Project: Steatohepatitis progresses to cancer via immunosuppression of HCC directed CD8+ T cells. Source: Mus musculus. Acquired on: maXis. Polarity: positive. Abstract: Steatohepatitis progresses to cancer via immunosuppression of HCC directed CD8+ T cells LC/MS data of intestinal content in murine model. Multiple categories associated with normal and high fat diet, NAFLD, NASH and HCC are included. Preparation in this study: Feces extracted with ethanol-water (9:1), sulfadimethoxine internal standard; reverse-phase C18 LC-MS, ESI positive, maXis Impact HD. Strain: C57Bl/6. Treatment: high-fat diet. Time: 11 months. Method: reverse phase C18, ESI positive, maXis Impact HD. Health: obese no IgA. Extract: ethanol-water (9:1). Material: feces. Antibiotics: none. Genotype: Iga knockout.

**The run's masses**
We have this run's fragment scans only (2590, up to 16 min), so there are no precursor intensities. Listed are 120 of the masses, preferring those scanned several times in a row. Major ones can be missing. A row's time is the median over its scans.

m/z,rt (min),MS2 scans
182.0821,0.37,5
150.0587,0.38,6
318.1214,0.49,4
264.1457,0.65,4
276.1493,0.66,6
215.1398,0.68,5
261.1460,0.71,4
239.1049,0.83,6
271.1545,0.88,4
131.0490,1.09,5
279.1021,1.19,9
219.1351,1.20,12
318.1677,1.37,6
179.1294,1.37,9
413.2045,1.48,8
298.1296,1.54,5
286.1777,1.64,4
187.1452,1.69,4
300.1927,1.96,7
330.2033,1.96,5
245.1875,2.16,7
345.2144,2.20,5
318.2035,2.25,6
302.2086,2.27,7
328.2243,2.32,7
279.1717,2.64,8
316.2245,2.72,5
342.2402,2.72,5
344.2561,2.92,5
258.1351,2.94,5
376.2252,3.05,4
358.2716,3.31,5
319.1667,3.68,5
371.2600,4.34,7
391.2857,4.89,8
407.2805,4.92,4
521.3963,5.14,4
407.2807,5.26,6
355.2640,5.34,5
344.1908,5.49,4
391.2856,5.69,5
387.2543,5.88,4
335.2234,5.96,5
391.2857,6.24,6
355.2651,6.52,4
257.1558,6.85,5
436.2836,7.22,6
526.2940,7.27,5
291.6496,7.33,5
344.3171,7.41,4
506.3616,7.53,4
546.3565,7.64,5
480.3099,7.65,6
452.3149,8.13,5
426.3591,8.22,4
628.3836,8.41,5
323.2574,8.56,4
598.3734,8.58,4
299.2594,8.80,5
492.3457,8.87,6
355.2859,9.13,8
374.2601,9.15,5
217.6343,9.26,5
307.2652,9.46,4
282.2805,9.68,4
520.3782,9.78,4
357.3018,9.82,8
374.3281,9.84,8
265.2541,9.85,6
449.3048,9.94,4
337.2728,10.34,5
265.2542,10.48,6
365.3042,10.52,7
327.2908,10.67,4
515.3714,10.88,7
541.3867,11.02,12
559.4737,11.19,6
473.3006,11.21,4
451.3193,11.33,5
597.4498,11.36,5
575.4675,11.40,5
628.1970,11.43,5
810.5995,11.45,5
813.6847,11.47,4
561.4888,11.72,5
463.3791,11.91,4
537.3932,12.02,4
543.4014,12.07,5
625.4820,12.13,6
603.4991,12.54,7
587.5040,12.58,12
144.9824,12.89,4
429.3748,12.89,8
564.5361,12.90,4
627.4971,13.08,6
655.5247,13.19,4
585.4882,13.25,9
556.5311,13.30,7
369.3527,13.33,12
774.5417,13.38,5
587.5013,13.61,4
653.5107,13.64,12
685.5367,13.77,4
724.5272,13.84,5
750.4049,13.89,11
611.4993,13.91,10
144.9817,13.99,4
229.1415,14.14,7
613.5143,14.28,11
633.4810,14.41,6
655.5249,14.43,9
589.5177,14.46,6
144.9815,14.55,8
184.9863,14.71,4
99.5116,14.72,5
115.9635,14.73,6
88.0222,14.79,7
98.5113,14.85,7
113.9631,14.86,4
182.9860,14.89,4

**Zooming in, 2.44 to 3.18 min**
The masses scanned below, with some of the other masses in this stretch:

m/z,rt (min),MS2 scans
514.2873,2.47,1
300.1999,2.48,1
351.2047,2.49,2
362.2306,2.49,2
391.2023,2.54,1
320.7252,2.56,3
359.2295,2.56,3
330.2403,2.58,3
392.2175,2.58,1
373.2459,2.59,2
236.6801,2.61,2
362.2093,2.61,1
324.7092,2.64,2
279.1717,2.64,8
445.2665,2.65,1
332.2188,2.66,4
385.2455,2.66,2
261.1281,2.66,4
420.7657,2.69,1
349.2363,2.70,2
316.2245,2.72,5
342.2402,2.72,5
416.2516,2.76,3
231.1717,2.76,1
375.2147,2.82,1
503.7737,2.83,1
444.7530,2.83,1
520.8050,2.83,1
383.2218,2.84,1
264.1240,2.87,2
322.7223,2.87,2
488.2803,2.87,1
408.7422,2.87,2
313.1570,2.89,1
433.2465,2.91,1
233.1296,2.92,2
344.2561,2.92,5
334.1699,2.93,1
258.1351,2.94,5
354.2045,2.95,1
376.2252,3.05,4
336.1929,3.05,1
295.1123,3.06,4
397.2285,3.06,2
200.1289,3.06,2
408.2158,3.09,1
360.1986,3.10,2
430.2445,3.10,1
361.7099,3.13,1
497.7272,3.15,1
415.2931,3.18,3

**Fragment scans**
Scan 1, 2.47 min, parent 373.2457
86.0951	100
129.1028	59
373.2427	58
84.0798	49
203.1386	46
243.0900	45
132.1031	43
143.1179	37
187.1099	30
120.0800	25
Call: Ion formula probably C17H33N4O5+. Confidence 0.83.
Candidates for C17H32N4O5 [M+H]+, with the chance of each:
0.09 CCC(C)C(NC(=O)CN)C(=O)NC(CC(C)C)C(=O)NC(C)C(=O)O
0.05 CC(C)CC(NC(=O)C(C)NC(=O)C(NC(=O)C(C)N)C(C)C)C(=O)O
0.86 something else
Peak assignments:
84.0798 C5H10N+
86.0951 C5H12N+
120.0800 C8H10N+
129.1028 C6H13N2O+
132.1031 C6H14NO2+
143.1179 C7H15N2O+
203.1386 C9H19N2O3+
373.2427 precursor

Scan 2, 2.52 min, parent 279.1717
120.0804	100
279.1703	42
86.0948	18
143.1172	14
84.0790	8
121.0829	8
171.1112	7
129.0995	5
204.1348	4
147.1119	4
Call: [M+H]+ of C15H22N2O3; a weak lead is Phenylalanylisoleucine, CCC(C)C(NC(=O)C(N)Cc1ccccc1)C(=O)O or something close to it. This scan alone may not settle the call. Confidence 0.51.
Candidates for C15H22N2O3 [M+H]+, with the chance of each:
0.09 Phenylalanylisoleucine, CCC(C)C(NC(=O)C(N)Cc1ccccc1)C(=O)O
0.04 CC(C)(C)C(NC(=O)C(N)Cc1ccccc1)C(=O)O
0.87 something else
Peak assignments:
120.0804 C8H10N+
143.1172 C7H15N2O+
147.1119 C6H15N2O2+
279.1703 precursor

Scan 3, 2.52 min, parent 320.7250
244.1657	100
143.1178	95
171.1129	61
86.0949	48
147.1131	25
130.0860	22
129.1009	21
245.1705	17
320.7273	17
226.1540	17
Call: Formula: undetermined. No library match.

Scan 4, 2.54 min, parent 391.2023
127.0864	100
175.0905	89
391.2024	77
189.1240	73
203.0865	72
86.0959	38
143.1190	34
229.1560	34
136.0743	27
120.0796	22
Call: Likely formula C16H30N4O5S ([M+H]+, ion C16H31N4O5S+). Confidence 0.77.
Candidates for C16H30N4O5S [M+H]+, with the chance of each:
0.06 CCC(C)C(NC(=O)CNC(=O)C(CCSC)NC(=O)C(C)N)C(=O)O (in silico)
0.06 CCC(C)C(NC(=O)CNC(=O)C(CCSC)NC(=O)CCN)C(=O)O
0.88 something else
Peak assignments:
86.0959 C5H12N+
120.0796 C8H10N+
127.0864 C6H11N2O+
143.1190 C7H15N2O+
175.0905 C7H15N2OS+
189.1240 C8H17N2O3+
229.1560 C11H21N2O3+
391.2024 precursor

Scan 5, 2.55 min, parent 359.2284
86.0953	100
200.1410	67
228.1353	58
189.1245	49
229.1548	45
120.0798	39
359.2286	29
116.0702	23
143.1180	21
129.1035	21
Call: Ion formula probably C16H31N4O5+. This scan alone may not settle the call. Confidence 0.89.
Candidates for C16H30N4O5 [M+H]+, with the chance of each:
0.11 Asn-Ile-Ile, CCC(C)C(NC(=O)C(NC(=O)C(N)CC(N)=O)C(C)CC)C(=O)O
0.11 Ile-Asn-Ile, CCC(C)C(N)C(=O)NC(CC(N)=O)C(=O)NC(C(=O)O)C(C)CC
0.10 Leu-Asn-Ile, CCC(C)C(NC(=O)C(CC(N)=O)NC(=O)C(N)CC(C)C)C(=O)O
0.05 Ile-Asn-Leu, CCC(C)C(N)C(=O)NC(CC(N)=O)C(=O)NC(CC(C)C)C(=O)O
0.05 Leu-Asn-Leu, CC(C)CC(N)C(=O)NC(CC(N)=O)C(=O)NC(CC(C)C)C(=O)O
0.58 something else
Peak assignments:
86.0953 C5H12N+
116.0702 C5H10NO2+
120.0798 C8H10N+
129.1035 C6H13N2O+
143.1180 C7H15N2O+
189.1245 C8H17N2O3+
228.1353 C10H18N3O3+
229.1548 C11H21N2O3+
359.2286 precursor

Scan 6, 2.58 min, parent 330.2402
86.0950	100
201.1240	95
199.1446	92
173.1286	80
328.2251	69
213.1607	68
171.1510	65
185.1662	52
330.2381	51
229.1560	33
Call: Likely formula C16H31N3O4 ([M+H]+, ion C16H32N3O4+). Confidence 0.98.
Peak assignments:
173.1286 C8H17N2O2+
185.1662 C10H21N2O+
199.1446 C10H19N2O2+
201.1240 C9H17N2O3+
213.1607 C11H21N2O2+
229.1560 C11H21N2O3+
330.2381 precursor

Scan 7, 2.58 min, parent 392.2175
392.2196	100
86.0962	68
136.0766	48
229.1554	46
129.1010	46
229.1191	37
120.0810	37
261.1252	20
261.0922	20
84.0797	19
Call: Likely formula C20H29N3O5 ([M+H]+, ion C20H30N3O5+). Confidence 0.75.
Candidates for C20H29N3O5 [M+H]+, with the chance of each:
0.08 Tyr-Pro-Ile, CCC(C)C(NC(=O)C1CCCN1C(=O)C(N)Cc1ccc(O)cc1)C(=O)O
0.07 Tyr-Pro-Leu, CC(C)CC(NC(=O)C1CCCN1C(=O)C(N)Cc1ccc(O)cc1)C(=O)O
0.85 something else
Peak assignments:
84.0797 C5H10N+
86.0962 C5H12N+
120.0810 C8H10N+
129.1010 C6H13N2O+
136.0766 C8H10NO+
229.1191 C10H17N2O4+
229.1554 C11H21N2O3+
261.1252 C14H17N2O3+
392.2196 precursor

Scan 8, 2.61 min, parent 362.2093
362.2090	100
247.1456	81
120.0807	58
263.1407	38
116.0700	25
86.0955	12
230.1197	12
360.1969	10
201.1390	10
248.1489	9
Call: [M+H]+ of C19H27N3O4; a weak lead is Val-Phe-Pro, CC(C)C(N)C(=O)NC(Cc1ccccc1)C(=O)N1CCCC1C(=O)O or something close to it. Confidence 0.52. Likely class: Carboxylic acids and derivatives.
Peak assignments:
86.0955 C5H12N+
116.0700 C5H10NO2+
120.0807 C8H10N+
201.1390 C13H17N2+
247.1456 C14H19N2O2+
263.1407 C14H19N2O3+ (C5H9NO lost)
362.2090 precursor

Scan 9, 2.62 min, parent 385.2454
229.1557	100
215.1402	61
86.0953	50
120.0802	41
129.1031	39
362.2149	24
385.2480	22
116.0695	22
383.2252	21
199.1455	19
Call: Likely formula C18H32N4O5 ([M+H]+, ion C18H33N4O5+). Confidence 0.90.
Peak assignments:
86.0953 C5H12N+
120.0802 C8H10N+
129.1031 C6H13N2O+
199.1455 C10H19N2O2+
215.1402 C10H19N2O3+
229.1557 C11H21N2O3+
385.2480 precursor

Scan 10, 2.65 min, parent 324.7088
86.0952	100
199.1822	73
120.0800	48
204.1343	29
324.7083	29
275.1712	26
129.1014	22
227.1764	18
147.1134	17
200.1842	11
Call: Small ions: 86.0952 C5H12N+. Formula: undetermined. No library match.

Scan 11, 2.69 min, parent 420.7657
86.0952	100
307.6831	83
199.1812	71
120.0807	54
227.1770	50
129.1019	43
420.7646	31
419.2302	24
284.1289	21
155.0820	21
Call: Small ions: 120.0807 C8H10N+, 86.0952 C5H12N+. Formula: undetermined. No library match.

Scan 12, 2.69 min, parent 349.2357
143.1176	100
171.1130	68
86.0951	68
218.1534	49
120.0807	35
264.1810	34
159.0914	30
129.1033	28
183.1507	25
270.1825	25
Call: Small ions: 159.0914 C10H11N2+, 129.1033 C6H13N2O+, 120.0807 C8H10N+. Formula: undetermined. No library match.

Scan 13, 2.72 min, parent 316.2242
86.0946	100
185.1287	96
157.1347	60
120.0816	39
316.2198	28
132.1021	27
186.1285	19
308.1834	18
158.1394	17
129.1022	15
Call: Likely formula C15H29N3O4 ([M+H]+, ion C15H30N3O4+). Confidence 0.95.
Peak assignments:
120.0816 C8H10N+
129.1022 C6H13N2O+
132.1021 C6H14NO2+
157.1347 C8H17N2O+
185.1287 C9H17N2O2+
186.1285 C13H16N+
316.2198 precursor

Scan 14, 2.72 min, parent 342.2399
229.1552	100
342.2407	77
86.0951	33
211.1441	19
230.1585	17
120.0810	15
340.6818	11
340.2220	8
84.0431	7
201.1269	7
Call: [M+H]+ of C17H31N3O4; probably diprotin A, CCC(C)C(N)C(=O)N1CCCC1C(=O)NC(C(=O)O)C(C)CC or a near isomer. Confidence 0.86.
Candidates for C17H31N3O4 [M+H]+, with the chance of each:
0.30 diprotin A, CCC(C)C(N)C(=O)N1CCCC1C(=O)NC(C(=O)O)C(C)CC
0.06 Leu-Pro-Ile, CCC(C)C(NC(=O)C1CCCN1C(=O)C(N)CC(C)C)C(=O)O
0.04 Ile-Pro-Leu, CCC(C)C(N)C(=O)N1CCCC1C(=O)NC(CC(C)C)C(=O)O
0.03 Leu-Pro-Leu, CC(C)CC(N)C(=O)N1CCCC1C(=O)NC(CC(C)C)C(=O)O
0.57 something else
Peak assignments:
84.0431 C4H6NO+
86.0951 C5H12N+
120.0810 C8H10N+
201.1269 C14H17O+
211.1441 C11H19N2O2+
229.1552 C11H21N2O3+
342.2407 precursor

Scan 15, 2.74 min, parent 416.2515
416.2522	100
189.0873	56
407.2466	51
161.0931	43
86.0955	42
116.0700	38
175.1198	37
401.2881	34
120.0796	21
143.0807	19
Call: Small ions: 116.0700 C5H10NO2+, 86.0955 C5H12N+. Formula: undetermined. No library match.

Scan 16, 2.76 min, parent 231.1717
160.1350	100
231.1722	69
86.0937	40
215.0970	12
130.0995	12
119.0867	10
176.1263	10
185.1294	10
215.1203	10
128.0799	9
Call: Composition C11H23N2O3+; not identified further. This scan alone may not settle the call. Much of the strong signal is not assigned to this ion.

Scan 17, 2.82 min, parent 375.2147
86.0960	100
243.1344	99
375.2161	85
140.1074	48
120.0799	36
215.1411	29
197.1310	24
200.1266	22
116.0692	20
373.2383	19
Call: Ion formula probably C17H31N2O7+. This scan alone may not settle the call. Confidence 0.79.
Peak assignments:
86.0960 C5H12N+
120.0799 C8H10N+
140.1074 C8H14NO+
197.1310 C15H17+
200.1266 C10H18NO3+
243.1344 C11H19N2O4+
375.2161 precursor

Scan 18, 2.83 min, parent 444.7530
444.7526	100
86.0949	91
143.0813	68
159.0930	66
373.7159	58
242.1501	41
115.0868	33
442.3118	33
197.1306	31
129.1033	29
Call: Small ions: 129.1033 C6H13N2O+, 115.0868 C5H11N2O+. Formula: undetermined. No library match.

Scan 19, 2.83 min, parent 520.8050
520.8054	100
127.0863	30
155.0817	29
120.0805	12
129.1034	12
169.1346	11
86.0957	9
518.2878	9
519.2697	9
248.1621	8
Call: Small ions: 169.1346 C9H17N2O+, 129.1034 C6H13N2O+, 120.0805 C8H10N+, 86.0957 C5H12N+. Formula: undetermined. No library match.

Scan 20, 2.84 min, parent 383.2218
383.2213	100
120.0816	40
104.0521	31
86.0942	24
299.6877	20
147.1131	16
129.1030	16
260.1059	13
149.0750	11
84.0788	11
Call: Small ions: 129.1030 C6H13N2O+, 120.0816 C8H10N+. Formula: undetermined. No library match.

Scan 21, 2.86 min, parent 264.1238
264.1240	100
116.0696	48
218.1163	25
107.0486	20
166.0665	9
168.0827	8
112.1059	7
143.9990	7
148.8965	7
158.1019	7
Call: Likely formula C14H17NO4 ([M+H]+, ion C14H18NO4+). Confidence 0.87.
Peak assignments:
107.0486 C7H7O+
116.0696 C5H10NO2+
166.0665 C12H8N+
218.1163 C13H16NO2+ (CH2O2 lost)
264.1240 precursor

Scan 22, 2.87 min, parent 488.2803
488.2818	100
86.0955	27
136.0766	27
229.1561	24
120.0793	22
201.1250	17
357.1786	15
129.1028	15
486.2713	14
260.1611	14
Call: Small ions: 136.0766 C8H10NO+, 86.0955 C5H12N+. Formula: undetermined. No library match.

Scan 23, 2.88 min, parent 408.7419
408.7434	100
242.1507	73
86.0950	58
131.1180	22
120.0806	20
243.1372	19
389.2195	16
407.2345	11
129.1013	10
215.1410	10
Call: Small ions: 120.0806 C8H10N+. Formula: undetermined. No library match.

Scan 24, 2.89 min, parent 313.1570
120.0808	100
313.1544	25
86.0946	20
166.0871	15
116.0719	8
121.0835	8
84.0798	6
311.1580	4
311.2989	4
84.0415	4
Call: [M+H]+ of C18H20N2O3; probably Phe-Phe, NC(Cc1ccccc1)C(=O)NC(Cc1ccccc1)C(=O)O or a near isomer. Confidence 0.88.
Peak assignments:
84.0798 C5H10N+
116.0719 C5H10NO2+
120.0808 C8H10N+
166.0871 C9H12NO2+
313.1544 precursor

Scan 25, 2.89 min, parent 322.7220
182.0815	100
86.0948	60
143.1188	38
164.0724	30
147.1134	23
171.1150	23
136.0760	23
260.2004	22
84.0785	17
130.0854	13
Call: Formula: undetermined. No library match.

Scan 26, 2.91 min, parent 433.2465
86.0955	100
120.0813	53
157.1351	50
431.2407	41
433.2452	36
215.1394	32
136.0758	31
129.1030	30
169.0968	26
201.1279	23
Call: Likely formula C22H32N4O5 ([M+H]+, ion C22H33N4O5+). This scan alone may not settle the call. Confidence 0.86.
Peak assignments:
86.0955 C5H12N+
120.0813 C8H10N+
129.1030 C6H13N2O+
136.0758 C8H10NO+
169.0968 C8H13N2O2+
201.1279 C14H17O+
215.1394 C10H19N2O3+

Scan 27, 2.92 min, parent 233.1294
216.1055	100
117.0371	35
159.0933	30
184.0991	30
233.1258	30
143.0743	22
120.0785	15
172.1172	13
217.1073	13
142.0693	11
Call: Composition C13H17N2O2+; not identified further.

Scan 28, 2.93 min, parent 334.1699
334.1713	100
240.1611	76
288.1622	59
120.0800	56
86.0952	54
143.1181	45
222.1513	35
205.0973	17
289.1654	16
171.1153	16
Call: Likely formula C15H27NO5S ([M+H]+, ion C15H28NO5S+). Confidence 0.89.
Candidates for C15H27NO5S [M+H]+, with the chance of each:
0.16 CSCCC(NC(=O)CCCCCCCCC(=O)O)C(=O)O (in silico)
0.84 something else
Peak assignments:
86.0952 C5H12N+
120.0800 C8H10N+
222.1513 C10H24NO2S+
240.1611 C13H22NO3+ (C2H6O2S lost)
288.1622 C14H26NO3S+ (CH2O2 lost)
334.1713 precursor

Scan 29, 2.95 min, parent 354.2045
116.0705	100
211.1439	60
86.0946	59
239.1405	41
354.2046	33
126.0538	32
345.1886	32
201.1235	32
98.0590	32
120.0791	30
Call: Ion formula probably C17H28N3O5+. This scan alone may not settle the call. Confidence 0.82.
Peak assignments:
98.0590 C5H8NO+
116.0705 C5H10NO2+
126.0538 C6H8NO2+
201.1235 C9H17N2O3+
211.1439 C11H19N2O2+
239.1405 C12H19N2O3+
354.2046 precursor

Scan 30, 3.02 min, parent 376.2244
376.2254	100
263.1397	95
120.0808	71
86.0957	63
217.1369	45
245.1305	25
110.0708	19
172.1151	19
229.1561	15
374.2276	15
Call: Ion formula probably C20H30N3O4+. This scan alone may not settle the call. Confidence 0.80.
Candidates for C20H29N3O4 [M+H]+, with the chance of each:
0.10 Phe-Pro-Ile, CCC(C)C(NC(=O)C1CCCN1C(=O)C(N)Cc1ccccc1)C(=O)O
0.10 Ile-Phe-Pro, CCC(C)C(N)C(=O)NC(Cc1ccccc1)C(=O)N1CCCC1C(=O)O
0.06 Ile-Pro-Phe, CCC(C)C(N)C(=O)N1CCCC1C(=O)NC(Cc1ccccc1)C(=O)O
0.06 CC(C)CC(N)C(=O)N1CCC(C(=O)NC(C(=O)O)c2ccccc2)CC1
0.06 Leu-Pro-Phe, CC(C)CC(N)C(=O)N1CCCC1C(=O)NC(Cc1ccccc1)C(=O)O
0.62 something else
Peak assignments:
86.0957 C5H12N+
110.0708 C5H8N3+
120.0808 C8H10N+
229.1561 C11H21N2O3+
245.1305 C14H17N2O2+
263.1397 C14H19N2O3+
376.2254 precursor

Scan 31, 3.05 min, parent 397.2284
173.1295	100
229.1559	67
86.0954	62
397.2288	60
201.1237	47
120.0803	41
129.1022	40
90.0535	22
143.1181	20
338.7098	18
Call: Small ions: 86.0954 C5H12N+. Formula: undetermined. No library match.

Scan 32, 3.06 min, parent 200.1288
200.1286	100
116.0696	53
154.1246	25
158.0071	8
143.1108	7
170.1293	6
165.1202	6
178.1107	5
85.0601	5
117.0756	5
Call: Composition C10H18NO3+; not identified further. This scan alone may not settle the call.

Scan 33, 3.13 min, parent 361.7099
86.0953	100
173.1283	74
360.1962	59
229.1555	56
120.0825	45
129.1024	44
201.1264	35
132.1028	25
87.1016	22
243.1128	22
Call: Small ions: 132.1028 C6H14NO2+, 86.0953 C5H12N+. Formula: undetermined. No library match.

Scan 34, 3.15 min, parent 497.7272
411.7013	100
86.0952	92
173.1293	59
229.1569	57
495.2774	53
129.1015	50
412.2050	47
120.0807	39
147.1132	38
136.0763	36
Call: Small ions: 120.0807 C8H10N+, 86.0952 C5H12N+. Formula: undetermined. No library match.

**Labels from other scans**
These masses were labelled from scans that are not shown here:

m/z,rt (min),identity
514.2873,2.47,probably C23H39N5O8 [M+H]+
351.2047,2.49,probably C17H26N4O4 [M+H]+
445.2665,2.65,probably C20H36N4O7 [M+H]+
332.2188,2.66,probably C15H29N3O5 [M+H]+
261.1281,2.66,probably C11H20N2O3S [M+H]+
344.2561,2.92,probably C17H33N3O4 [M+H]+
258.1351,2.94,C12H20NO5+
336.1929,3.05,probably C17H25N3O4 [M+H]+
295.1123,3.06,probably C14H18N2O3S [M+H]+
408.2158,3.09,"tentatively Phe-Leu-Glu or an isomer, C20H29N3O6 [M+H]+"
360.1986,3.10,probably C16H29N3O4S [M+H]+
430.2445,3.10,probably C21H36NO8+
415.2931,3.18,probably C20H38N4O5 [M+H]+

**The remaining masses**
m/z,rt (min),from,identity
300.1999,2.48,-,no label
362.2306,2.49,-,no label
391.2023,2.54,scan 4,probably C16H30N4O5S [M+H]+
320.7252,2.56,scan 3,no label
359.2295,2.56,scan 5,tentatively C16H31N4O5+
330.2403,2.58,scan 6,probably C16H31N3O4 [M+H]+
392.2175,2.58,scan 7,probably C20H29N3O5 [M+H]+
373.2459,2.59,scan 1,tentatively C17H33N4O5+
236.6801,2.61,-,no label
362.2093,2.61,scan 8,"tentatively Val-Phe-Pro or an isomer, C19H27N3O4 [M+H]+"
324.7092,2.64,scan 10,no label
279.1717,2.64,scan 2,"tentatively Phenylalanylisoleucine or an isomer, C15H22N2O3 [M+H]+"
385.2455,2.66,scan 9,probably C18H32N4O5 [M+H]+
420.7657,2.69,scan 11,no label
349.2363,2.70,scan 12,no label
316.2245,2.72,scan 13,probably C15H29N3O4 [M+H]+
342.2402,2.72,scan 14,"likely diprotin A or an isomer, C17H31N3O4 [M+H]+"
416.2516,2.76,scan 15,no label
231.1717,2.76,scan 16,probably C11H23N2O3+ (the spectrum may be mixed)
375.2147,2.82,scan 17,tentatively C17H31N2O7+
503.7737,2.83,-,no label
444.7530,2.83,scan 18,no label
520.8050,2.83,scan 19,no label
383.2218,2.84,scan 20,no label
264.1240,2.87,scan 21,probably C14H17NO4 [M+H]+
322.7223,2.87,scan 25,no label
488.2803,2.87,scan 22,no label
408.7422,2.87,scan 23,no label
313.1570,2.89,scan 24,"likely Phe-Phe or an isomer, C18H20N2O3 [M+H]+"
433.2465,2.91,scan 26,probably C22H32N4O5 [M+H]+
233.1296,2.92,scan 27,probably C13H17N2O2+
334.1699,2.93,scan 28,probably C15H27NO5S [M+H]+
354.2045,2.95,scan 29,tentatively C17H28N3O5+
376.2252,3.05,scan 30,tentatively C20H30N3O4+
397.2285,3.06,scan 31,no label
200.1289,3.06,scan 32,probably C10H18NO3+
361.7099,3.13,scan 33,no label
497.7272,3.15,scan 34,no label